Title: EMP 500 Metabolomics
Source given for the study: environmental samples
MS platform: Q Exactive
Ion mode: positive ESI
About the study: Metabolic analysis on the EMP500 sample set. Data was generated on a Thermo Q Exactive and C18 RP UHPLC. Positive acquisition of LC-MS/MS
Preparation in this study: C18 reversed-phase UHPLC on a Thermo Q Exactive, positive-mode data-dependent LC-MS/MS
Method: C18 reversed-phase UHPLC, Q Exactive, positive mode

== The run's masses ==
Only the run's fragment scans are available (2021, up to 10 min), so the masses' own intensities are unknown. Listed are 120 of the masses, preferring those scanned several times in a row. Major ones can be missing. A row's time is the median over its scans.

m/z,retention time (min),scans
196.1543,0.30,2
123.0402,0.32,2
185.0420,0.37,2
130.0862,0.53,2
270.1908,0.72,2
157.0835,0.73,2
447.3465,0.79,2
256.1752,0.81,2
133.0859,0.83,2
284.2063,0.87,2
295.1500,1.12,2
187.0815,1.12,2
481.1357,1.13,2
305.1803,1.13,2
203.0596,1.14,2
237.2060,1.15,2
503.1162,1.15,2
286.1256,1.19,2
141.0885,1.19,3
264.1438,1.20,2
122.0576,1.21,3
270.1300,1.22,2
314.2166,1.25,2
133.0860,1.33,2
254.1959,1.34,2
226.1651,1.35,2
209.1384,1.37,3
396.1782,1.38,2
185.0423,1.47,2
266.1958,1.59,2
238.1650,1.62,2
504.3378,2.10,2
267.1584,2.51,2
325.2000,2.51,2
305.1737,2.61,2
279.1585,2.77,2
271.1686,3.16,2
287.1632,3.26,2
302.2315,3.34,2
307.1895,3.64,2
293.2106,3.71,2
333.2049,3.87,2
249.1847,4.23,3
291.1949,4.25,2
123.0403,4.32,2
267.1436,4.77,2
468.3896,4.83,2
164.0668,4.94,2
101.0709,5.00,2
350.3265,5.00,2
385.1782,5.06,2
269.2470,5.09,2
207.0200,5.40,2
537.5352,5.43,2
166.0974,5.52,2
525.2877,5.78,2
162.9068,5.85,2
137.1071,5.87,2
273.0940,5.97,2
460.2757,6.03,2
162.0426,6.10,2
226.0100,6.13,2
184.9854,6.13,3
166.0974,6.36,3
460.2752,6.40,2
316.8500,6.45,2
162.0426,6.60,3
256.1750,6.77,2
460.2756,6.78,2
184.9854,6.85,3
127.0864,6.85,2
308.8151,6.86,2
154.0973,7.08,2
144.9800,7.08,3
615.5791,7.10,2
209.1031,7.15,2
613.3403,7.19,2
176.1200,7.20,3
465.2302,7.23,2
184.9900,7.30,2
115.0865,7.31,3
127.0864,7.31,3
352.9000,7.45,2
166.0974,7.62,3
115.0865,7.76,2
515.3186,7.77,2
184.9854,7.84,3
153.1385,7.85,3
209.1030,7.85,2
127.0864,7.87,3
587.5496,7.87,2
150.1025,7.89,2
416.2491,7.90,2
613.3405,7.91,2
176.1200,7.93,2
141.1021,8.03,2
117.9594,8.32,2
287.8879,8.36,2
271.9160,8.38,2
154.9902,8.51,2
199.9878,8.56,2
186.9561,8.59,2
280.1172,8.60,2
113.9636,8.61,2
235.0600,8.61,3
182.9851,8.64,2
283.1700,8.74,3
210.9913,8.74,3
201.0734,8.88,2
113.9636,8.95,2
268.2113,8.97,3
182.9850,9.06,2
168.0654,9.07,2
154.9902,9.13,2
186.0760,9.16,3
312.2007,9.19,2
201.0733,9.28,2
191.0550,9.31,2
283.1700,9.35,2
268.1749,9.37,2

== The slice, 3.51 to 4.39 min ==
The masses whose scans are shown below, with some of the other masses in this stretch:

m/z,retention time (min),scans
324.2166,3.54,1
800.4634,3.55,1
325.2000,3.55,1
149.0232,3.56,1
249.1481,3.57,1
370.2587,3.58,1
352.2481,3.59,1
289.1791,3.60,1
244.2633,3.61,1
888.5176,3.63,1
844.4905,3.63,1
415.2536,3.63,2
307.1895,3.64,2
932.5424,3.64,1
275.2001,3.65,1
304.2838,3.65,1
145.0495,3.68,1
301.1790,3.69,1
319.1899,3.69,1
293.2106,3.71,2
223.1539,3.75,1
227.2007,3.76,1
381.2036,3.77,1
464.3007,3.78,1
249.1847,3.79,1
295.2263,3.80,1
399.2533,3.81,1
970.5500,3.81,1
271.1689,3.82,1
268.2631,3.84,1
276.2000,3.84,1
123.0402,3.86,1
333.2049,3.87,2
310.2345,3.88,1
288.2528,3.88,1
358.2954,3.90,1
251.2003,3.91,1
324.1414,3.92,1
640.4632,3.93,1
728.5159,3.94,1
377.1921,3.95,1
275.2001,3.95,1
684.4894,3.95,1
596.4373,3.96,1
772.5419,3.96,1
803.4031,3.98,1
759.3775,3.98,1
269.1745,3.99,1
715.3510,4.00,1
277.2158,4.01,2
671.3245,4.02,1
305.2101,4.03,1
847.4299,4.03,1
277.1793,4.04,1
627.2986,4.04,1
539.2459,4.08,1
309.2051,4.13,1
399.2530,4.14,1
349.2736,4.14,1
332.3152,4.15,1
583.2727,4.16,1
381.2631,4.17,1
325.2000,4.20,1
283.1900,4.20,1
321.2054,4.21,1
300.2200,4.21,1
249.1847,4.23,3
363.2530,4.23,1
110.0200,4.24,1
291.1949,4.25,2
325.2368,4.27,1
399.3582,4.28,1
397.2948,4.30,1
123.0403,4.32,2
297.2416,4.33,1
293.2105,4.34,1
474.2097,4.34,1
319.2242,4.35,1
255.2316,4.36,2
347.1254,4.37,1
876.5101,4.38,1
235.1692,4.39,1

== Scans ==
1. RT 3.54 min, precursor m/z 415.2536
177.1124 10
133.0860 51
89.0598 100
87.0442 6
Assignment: Fragments: 177.1124 C8H17O4+, 89.0598 C4H9O2+, 87.0442 C4H7O2+. C18H38O10, [M+H]+: Nonaethylene glycol or an isomer (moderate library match). C(COCCOCCOCCOCCO)OCCOCCOCCOCCO. Compound class: Organic oxygen compounds > Organooxygen compounds.

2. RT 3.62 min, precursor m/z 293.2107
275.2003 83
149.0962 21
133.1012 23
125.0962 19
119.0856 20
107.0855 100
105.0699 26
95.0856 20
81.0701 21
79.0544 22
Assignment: Ion formula C18H29O3+; adduct and structure open.

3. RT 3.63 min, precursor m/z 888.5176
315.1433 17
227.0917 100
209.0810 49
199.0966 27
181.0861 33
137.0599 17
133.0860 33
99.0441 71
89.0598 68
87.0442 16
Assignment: Small ions: 99.0441 C5H7O2+, 89.0598 C4H9O2+, 87.0442 C4H7O2+. No confident formula. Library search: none.

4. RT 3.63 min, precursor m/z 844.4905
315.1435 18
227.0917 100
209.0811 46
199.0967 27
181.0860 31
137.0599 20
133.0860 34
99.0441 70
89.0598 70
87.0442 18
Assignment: Small ions: 99.0441 C5H7O2+, 89.0598 C4H9O2+, 87.0442 C4H7O2+. No confident formula. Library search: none.

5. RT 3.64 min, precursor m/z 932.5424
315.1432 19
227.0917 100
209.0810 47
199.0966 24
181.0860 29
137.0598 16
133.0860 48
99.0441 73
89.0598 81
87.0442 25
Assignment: Small ions: 99.0441 C5H7O2+, 89.0598 C4H9O2+, 87.0442 C4H7O2+. No confident formula. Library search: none.

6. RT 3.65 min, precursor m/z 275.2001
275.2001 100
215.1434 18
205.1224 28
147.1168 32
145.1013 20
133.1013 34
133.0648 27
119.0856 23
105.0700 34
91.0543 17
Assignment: Assigned ions: 205.1224 C13H17O2+, 147.1168 C11H15+, 105.0700 C8H9+. Ion formula C18H27O2+; adduct and structure open. Class: Fatty Acyls.

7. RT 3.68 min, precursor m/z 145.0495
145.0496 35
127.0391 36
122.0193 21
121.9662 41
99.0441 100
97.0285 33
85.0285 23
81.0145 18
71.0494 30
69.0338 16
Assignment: Peaks explained: 127.0391 C6H7O3+, 99.0441 C5H7O2+, 97.0285 C5H5O2+, 71.0494 C4H7O+. Ion formula C6H9O4+; adduct and structure open.

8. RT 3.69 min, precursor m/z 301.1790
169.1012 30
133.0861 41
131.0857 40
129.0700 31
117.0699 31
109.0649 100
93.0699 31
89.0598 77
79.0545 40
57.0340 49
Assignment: Ion formula C19H25O3+; adduct and structure open.

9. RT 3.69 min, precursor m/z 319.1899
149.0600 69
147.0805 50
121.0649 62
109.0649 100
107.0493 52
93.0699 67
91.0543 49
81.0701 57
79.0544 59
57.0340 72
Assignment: Ion formula C19H27O4+; adduct and structure open.

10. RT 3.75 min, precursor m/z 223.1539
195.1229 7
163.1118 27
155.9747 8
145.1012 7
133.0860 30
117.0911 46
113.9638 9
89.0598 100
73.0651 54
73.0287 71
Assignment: Tentatively 3,6,9,12-Tetraoxatetradecan-1-ol, CCOCCOCCOCCOCCO (C10H22O5, [M+H]+). Class: Organooxygen compounds. A better scan would help confirm this.
Structure candidates for C10H22O5 [M+H]+, most likely first:
3,6,9,12-Tetraoxatetradecan-1-ol, CCOCCOCCOCCOCCO (65%)
none of these (35%)

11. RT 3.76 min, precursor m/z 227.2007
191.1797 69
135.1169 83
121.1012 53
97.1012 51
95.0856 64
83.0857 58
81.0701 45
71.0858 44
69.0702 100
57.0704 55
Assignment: Ion formula C14H27O2+; adduct and structure open.

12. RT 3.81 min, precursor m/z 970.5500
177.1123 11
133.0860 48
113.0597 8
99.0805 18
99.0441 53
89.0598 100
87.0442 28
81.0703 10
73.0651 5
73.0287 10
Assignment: Small ions: 99.0805 C6H11O+, 99.0441 C5H7O2+, 89.0598 C4H9O2+, 87.0442 C4H7O2+, 73.0287 C3H5O2+. No confident formula. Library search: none.

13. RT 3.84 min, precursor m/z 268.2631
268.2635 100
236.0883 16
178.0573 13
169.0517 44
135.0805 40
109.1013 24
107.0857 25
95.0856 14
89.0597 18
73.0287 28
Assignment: Ion formula C17H34NO+; adduct and structure open. A better scan would help confirm this.

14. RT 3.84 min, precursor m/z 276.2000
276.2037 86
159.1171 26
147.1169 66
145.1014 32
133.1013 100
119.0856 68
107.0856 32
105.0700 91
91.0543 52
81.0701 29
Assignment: Tentative formulas, best first: C14H30NO2S+ 0.32. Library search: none.

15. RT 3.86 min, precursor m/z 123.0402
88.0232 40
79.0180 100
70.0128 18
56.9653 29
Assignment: Probably not a sample metabolite as such: magnesium adduct ion, MgC4H7N2O+.

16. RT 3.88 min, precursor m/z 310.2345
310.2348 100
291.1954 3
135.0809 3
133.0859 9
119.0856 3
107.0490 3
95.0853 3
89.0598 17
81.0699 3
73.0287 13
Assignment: Best ion formula, uncertain: C16H33NNaO3+. Another ion of the same compound would help confirm this.

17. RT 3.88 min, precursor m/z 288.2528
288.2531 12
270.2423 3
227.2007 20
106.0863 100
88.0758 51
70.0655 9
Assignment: Fragments: 270.2423 C16H32NO2+, 227.2007 C14H27O2+, 106.0863 C4H12NO2+, 88.0758 C4H10NO+, 70.0655 C4H8N+. Lauryl diethanolamide, C16H33NO3, [M+H]+, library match (level 2). SMILES CCCCCCCCCCCC(=O)N(CCO)CCO Chain, branch and double-bond positions are not determined. Class: Lipids and lipid-like molecules > Fatty Acyls.

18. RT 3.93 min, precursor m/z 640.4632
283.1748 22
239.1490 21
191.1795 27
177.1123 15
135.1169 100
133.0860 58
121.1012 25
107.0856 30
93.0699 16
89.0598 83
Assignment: Small ions: 135.1169 C10H15+, 121.1012 C9H13+, 107.0856 C8H11+, 93.0699 C7H9+, 89.0598 C4H9O2+. Tentative formulas, best first: C32H66NO11+ 0.44. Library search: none.

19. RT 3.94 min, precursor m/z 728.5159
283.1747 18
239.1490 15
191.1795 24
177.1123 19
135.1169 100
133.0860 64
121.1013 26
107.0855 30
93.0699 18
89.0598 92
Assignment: Best ion formula, uncertain: C36H74NO13+. Another ion of the same compound would help confirm this.

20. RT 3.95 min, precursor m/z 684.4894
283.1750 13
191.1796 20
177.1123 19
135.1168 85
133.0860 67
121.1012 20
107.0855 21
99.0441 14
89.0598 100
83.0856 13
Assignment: Fragments: 191.1796 C14H23+, 177.1123 C8H17O4+, 135.1168 C10H15+, 121.1012 C9H13+, 107.0855 C8H11+, 89.0598 C4H9O2+. Best ion formula, uncertain: C34H70NO12+.
Structure candidates for C34H66O12 [M+NH4]+, most likely first:
CC(C)CC(C)(C#CC(C)(CC(C)C)OCCOCCOCCOCCOCCO)OCCOCCOCCOCCOCCO (38%)
none of these (62%)

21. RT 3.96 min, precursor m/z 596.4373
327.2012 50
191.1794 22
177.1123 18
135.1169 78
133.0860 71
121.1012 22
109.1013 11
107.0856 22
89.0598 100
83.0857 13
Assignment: Fragment formulas: 327.2012 C14H31O8+, 135.1169 C10H15+, 89.0598 C4H9O2+. Best ion formula, uncertain: C30H62NO10+.

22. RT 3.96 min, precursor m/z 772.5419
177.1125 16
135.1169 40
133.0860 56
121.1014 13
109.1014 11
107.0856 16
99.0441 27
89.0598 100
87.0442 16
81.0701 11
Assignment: Small ions: 135.1169 C10H15+, 107.0856 C8H11+, 99.0441 C5H7O2+, 89.0598 C4H9O2+, 87.0442 C4H7O2+. No confident formula. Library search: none.

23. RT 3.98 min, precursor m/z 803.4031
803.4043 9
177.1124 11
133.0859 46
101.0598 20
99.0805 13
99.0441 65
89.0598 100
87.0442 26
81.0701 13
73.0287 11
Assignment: Small ions: 101.0598 C5H9O2+, 99.0441 C5H7O2+, 89.0598 C4H9O2+, 87.0442 C4H7O2+, 81.0701 C6H9+. No confident formula. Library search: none.

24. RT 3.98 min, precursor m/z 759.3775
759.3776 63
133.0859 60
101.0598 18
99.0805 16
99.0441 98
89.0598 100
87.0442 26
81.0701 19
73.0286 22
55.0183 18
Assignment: Tentative formulas, best first: C37H59O16+ 0.69. Top candidate: [M+H]+ of C37H58O16. Under C37H59O16+: fragments: 99.0441 C5H7O2+, 89.0598 C4H9O2+, 87.0442 C4H7O2+, 81.0701 C6H9+, 73.0286 C3H5O2+, 55.0183 C3H3O+. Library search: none.

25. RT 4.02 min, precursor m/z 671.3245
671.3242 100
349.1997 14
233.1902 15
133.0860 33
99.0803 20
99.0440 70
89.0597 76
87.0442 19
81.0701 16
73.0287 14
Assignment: Small ions: 99.0440 C5H7O2+, 89.0597 C4H9O2+, 87.0442 C4H7O2+, 81.0701 C6H9+, 73.0287 C3H5O2+. Tentative formulas, best first: C33H51O14+ 0.33; C28H51N2O16+ 0.13; C26H56O17P+ 0.09. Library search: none.

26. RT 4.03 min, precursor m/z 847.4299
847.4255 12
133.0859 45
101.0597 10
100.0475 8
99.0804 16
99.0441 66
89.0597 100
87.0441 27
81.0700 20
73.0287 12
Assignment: Small ions: 99.0804 C6H11O+, 99.0441 C5H7O2+, 89.0597 C4H9O2+, 87.0441 C4H7O2+, 81.0700 C6H9+. No confident formula. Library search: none. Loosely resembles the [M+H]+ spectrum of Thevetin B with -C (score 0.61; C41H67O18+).

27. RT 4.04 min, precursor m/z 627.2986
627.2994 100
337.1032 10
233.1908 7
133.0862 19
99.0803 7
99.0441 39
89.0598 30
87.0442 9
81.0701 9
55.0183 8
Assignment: Likely formula C29H48O13 ([M+Na]+, ion C29H48NaO13+). A better scan would help confirm this.

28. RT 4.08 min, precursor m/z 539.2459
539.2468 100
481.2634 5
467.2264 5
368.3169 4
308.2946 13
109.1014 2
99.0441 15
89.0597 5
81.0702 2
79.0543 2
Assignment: Likely formula C25H40O11 ([M+Na]+, ion C25H40NaO11+). Another ion of the same compound would help confirm this.

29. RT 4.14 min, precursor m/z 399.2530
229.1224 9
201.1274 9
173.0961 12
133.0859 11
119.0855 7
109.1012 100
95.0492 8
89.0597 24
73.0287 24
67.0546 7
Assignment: [M+H]+ of C25H34O4; a weak lead is Apo-12a(2)-fucoxanthinal, CC(C=O)=CC=CC=C(C)C=CC=C(C)C(=O)CC12OC1(C)CC(O)CC2(C)C or something close to it. Class: Prenol lipids.
Structure candidates for C25H34O4 [M+H]+, most likely first:
Apo-12a(2)-fucoxanthinal, CC(C=O)=CC=CC=C(C)C=CC=C(C)C(=O)CC12OC1(C)CC(O)CC2(C)C (26%)
CC(C=O)=CC=CC=C(C)C=CC=C(C)C(O)=CC(=O)C1(C)CC(O)CC1(C)C (12%)
none of these (62%)

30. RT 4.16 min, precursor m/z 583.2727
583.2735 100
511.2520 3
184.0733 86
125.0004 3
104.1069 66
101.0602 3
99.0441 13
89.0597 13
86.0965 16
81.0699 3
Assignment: Small ions: 104.1069 C5H14NO+, 99.0441 C5H7O2+, 89.0597 C4H9O2+, 86.0965 C5H12N+. No confident formula. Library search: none.

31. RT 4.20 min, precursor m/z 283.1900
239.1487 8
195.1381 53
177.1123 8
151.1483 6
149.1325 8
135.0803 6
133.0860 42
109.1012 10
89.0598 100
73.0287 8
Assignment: Likely formula C16H26O4 ([M+H]+, ion C16H27O4+). A better scan would help confirm this.

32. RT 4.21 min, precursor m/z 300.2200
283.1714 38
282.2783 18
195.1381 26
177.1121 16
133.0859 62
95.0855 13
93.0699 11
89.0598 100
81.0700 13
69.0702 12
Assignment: Small ions: 95.0855 C7H11+, 93.0699 C7H9+, 89.0598 C4H9O2+, 81.0700 C6H9+, 69.0702 C5H9+. No confident formula. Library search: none.

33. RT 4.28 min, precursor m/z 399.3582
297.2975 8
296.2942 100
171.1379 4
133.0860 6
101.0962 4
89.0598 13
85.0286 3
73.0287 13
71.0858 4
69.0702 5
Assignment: Likely pendecamaine, CCCCCCCCCCCCCCCC(=O)NCCC[N+](C)(C)CC(=O)[O-] or a close isomer (C23H46N2O3, [M+H]+). Class: Carboxylic acids and derivatives.

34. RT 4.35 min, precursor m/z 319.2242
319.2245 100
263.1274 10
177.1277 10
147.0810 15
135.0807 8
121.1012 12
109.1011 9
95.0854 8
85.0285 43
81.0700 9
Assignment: Best ion formula, uncertain: C18H32NaO3+. Another ion of the same compound would help confirm this.

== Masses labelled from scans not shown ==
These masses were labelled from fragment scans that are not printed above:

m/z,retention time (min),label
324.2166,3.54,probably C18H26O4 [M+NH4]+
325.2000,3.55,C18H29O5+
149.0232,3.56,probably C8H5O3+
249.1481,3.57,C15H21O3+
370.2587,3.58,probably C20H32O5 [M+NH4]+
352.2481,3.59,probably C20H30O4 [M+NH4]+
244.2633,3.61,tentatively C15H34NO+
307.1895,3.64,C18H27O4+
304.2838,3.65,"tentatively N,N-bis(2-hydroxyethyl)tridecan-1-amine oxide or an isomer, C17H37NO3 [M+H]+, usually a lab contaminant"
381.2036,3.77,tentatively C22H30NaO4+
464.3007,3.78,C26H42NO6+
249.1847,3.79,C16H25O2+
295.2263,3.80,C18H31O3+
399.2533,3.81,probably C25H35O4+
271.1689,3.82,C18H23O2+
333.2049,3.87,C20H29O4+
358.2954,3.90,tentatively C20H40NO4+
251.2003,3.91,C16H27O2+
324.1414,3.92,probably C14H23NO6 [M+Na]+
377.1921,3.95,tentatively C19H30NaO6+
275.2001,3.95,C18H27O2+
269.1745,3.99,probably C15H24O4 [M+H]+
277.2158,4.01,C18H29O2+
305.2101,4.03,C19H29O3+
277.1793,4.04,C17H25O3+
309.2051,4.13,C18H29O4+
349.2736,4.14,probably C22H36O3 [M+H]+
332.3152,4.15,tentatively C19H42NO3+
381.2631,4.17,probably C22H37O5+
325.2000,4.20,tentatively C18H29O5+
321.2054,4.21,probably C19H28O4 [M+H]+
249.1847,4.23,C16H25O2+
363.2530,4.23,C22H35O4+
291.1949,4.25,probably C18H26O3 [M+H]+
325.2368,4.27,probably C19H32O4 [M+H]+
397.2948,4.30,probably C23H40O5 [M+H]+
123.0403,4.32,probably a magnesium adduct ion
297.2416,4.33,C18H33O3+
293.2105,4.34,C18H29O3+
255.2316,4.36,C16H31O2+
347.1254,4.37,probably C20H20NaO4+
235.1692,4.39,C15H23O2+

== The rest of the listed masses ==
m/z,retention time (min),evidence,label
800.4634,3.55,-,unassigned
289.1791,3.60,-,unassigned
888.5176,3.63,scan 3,unassigned
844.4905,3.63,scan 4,unassigned
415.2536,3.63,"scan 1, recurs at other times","tentatively Nonaethylene glycol or an isomer, C18H38O10 [M+H]+, usually a lab contaminant (perhaps background, or a peak's tail)"
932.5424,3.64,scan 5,unassigned
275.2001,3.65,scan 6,C18H27O2+
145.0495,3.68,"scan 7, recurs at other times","C6H9O4+ (perhaps background, or a peak's tail)"
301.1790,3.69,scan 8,C19H25O3+
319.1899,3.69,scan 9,C19H27O4+
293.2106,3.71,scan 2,C18H29O3+
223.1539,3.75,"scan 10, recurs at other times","tentatively 3,6,9,12-Tetraoxatetradecan-1-ol, C10H22O5 [M+H]+, usually a lab contaminant (perhaps background, or a peak's tail)"
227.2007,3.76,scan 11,C14H27O2+
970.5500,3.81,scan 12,unassigned
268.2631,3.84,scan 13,probably C17H34NO+
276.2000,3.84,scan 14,unassigned
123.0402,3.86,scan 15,probably a magnesium adduct ion
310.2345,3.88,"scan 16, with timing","probably [M+Na]+ of the molecule that gives 288.2528 (putatively Lauryl diethanolamide or an isomer), usually a lab contaminant"
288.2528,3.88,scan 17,"putatively Lauryl diethanolamide or an isomer, C16H33NO3 [M+H]+, usually a lab contaminant"
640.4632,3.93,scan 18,unassigned
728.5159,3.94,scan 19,tentatively C36H74NO13+
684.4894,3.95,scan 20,tentatively C34H70NO12+
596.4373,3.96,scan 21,tentatively C30H62NO10+
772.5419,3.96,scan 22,unassigned
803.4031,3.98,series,"probably a PEG-type polymer or detergent, in a series 44.026 Da apart in neutral mass"
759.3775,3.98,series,"probably a PEG-type polymer or detergent, in a series 44.026 Da apart in neutral mass"
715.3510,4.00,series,"probably a PEG-type polymer or detergent, in a series 44.026 Da apart in neutral mass"
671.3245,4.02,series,"probably a PEG-type polymer or detergent, in a series 44.026 Da apart in neutral mass"
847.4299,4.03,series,"probably a PEG-type polymer or detergent, in a series 44.026 Da apart in neutral mass"
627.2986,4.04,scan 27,"probably C29H48O13 [M+Na]+, in a PEG-type series, so probably a contaminant"
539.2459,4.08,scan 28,"probably C25H40O11 [M+Na]+, in a PEG-type series, so probably a contaminant"
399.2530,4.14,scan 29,"tentatively Apo-12a(2)-fucoxanthinal or an isomer, C25H34O4 [M+H]+"
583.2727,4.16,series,"probably a PEG-type polymer or detergent, in a series 44.026 Da apart in neutral mass"
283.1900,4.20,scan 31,probably C16H26O4 [M+H]+
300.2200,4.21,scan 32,unassigned
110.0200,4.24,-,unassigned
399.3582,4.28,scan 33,"likely pendecamaine or an isomer, C23H46N2O3 [M+H]+, usually a lab contaminant"
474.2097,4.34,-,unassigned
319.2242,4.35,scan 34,tentatively C18H32NaO3+
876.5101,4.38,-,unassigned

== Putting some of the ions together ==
- At 3.88 min, 2 masses probably come from one molecule, putatively Lauryl diethanolamide or an isomer (C16H33NO3), usually a lab contaminant: 288.2528 [M+H]+ and 310.2345 [M+Na]+.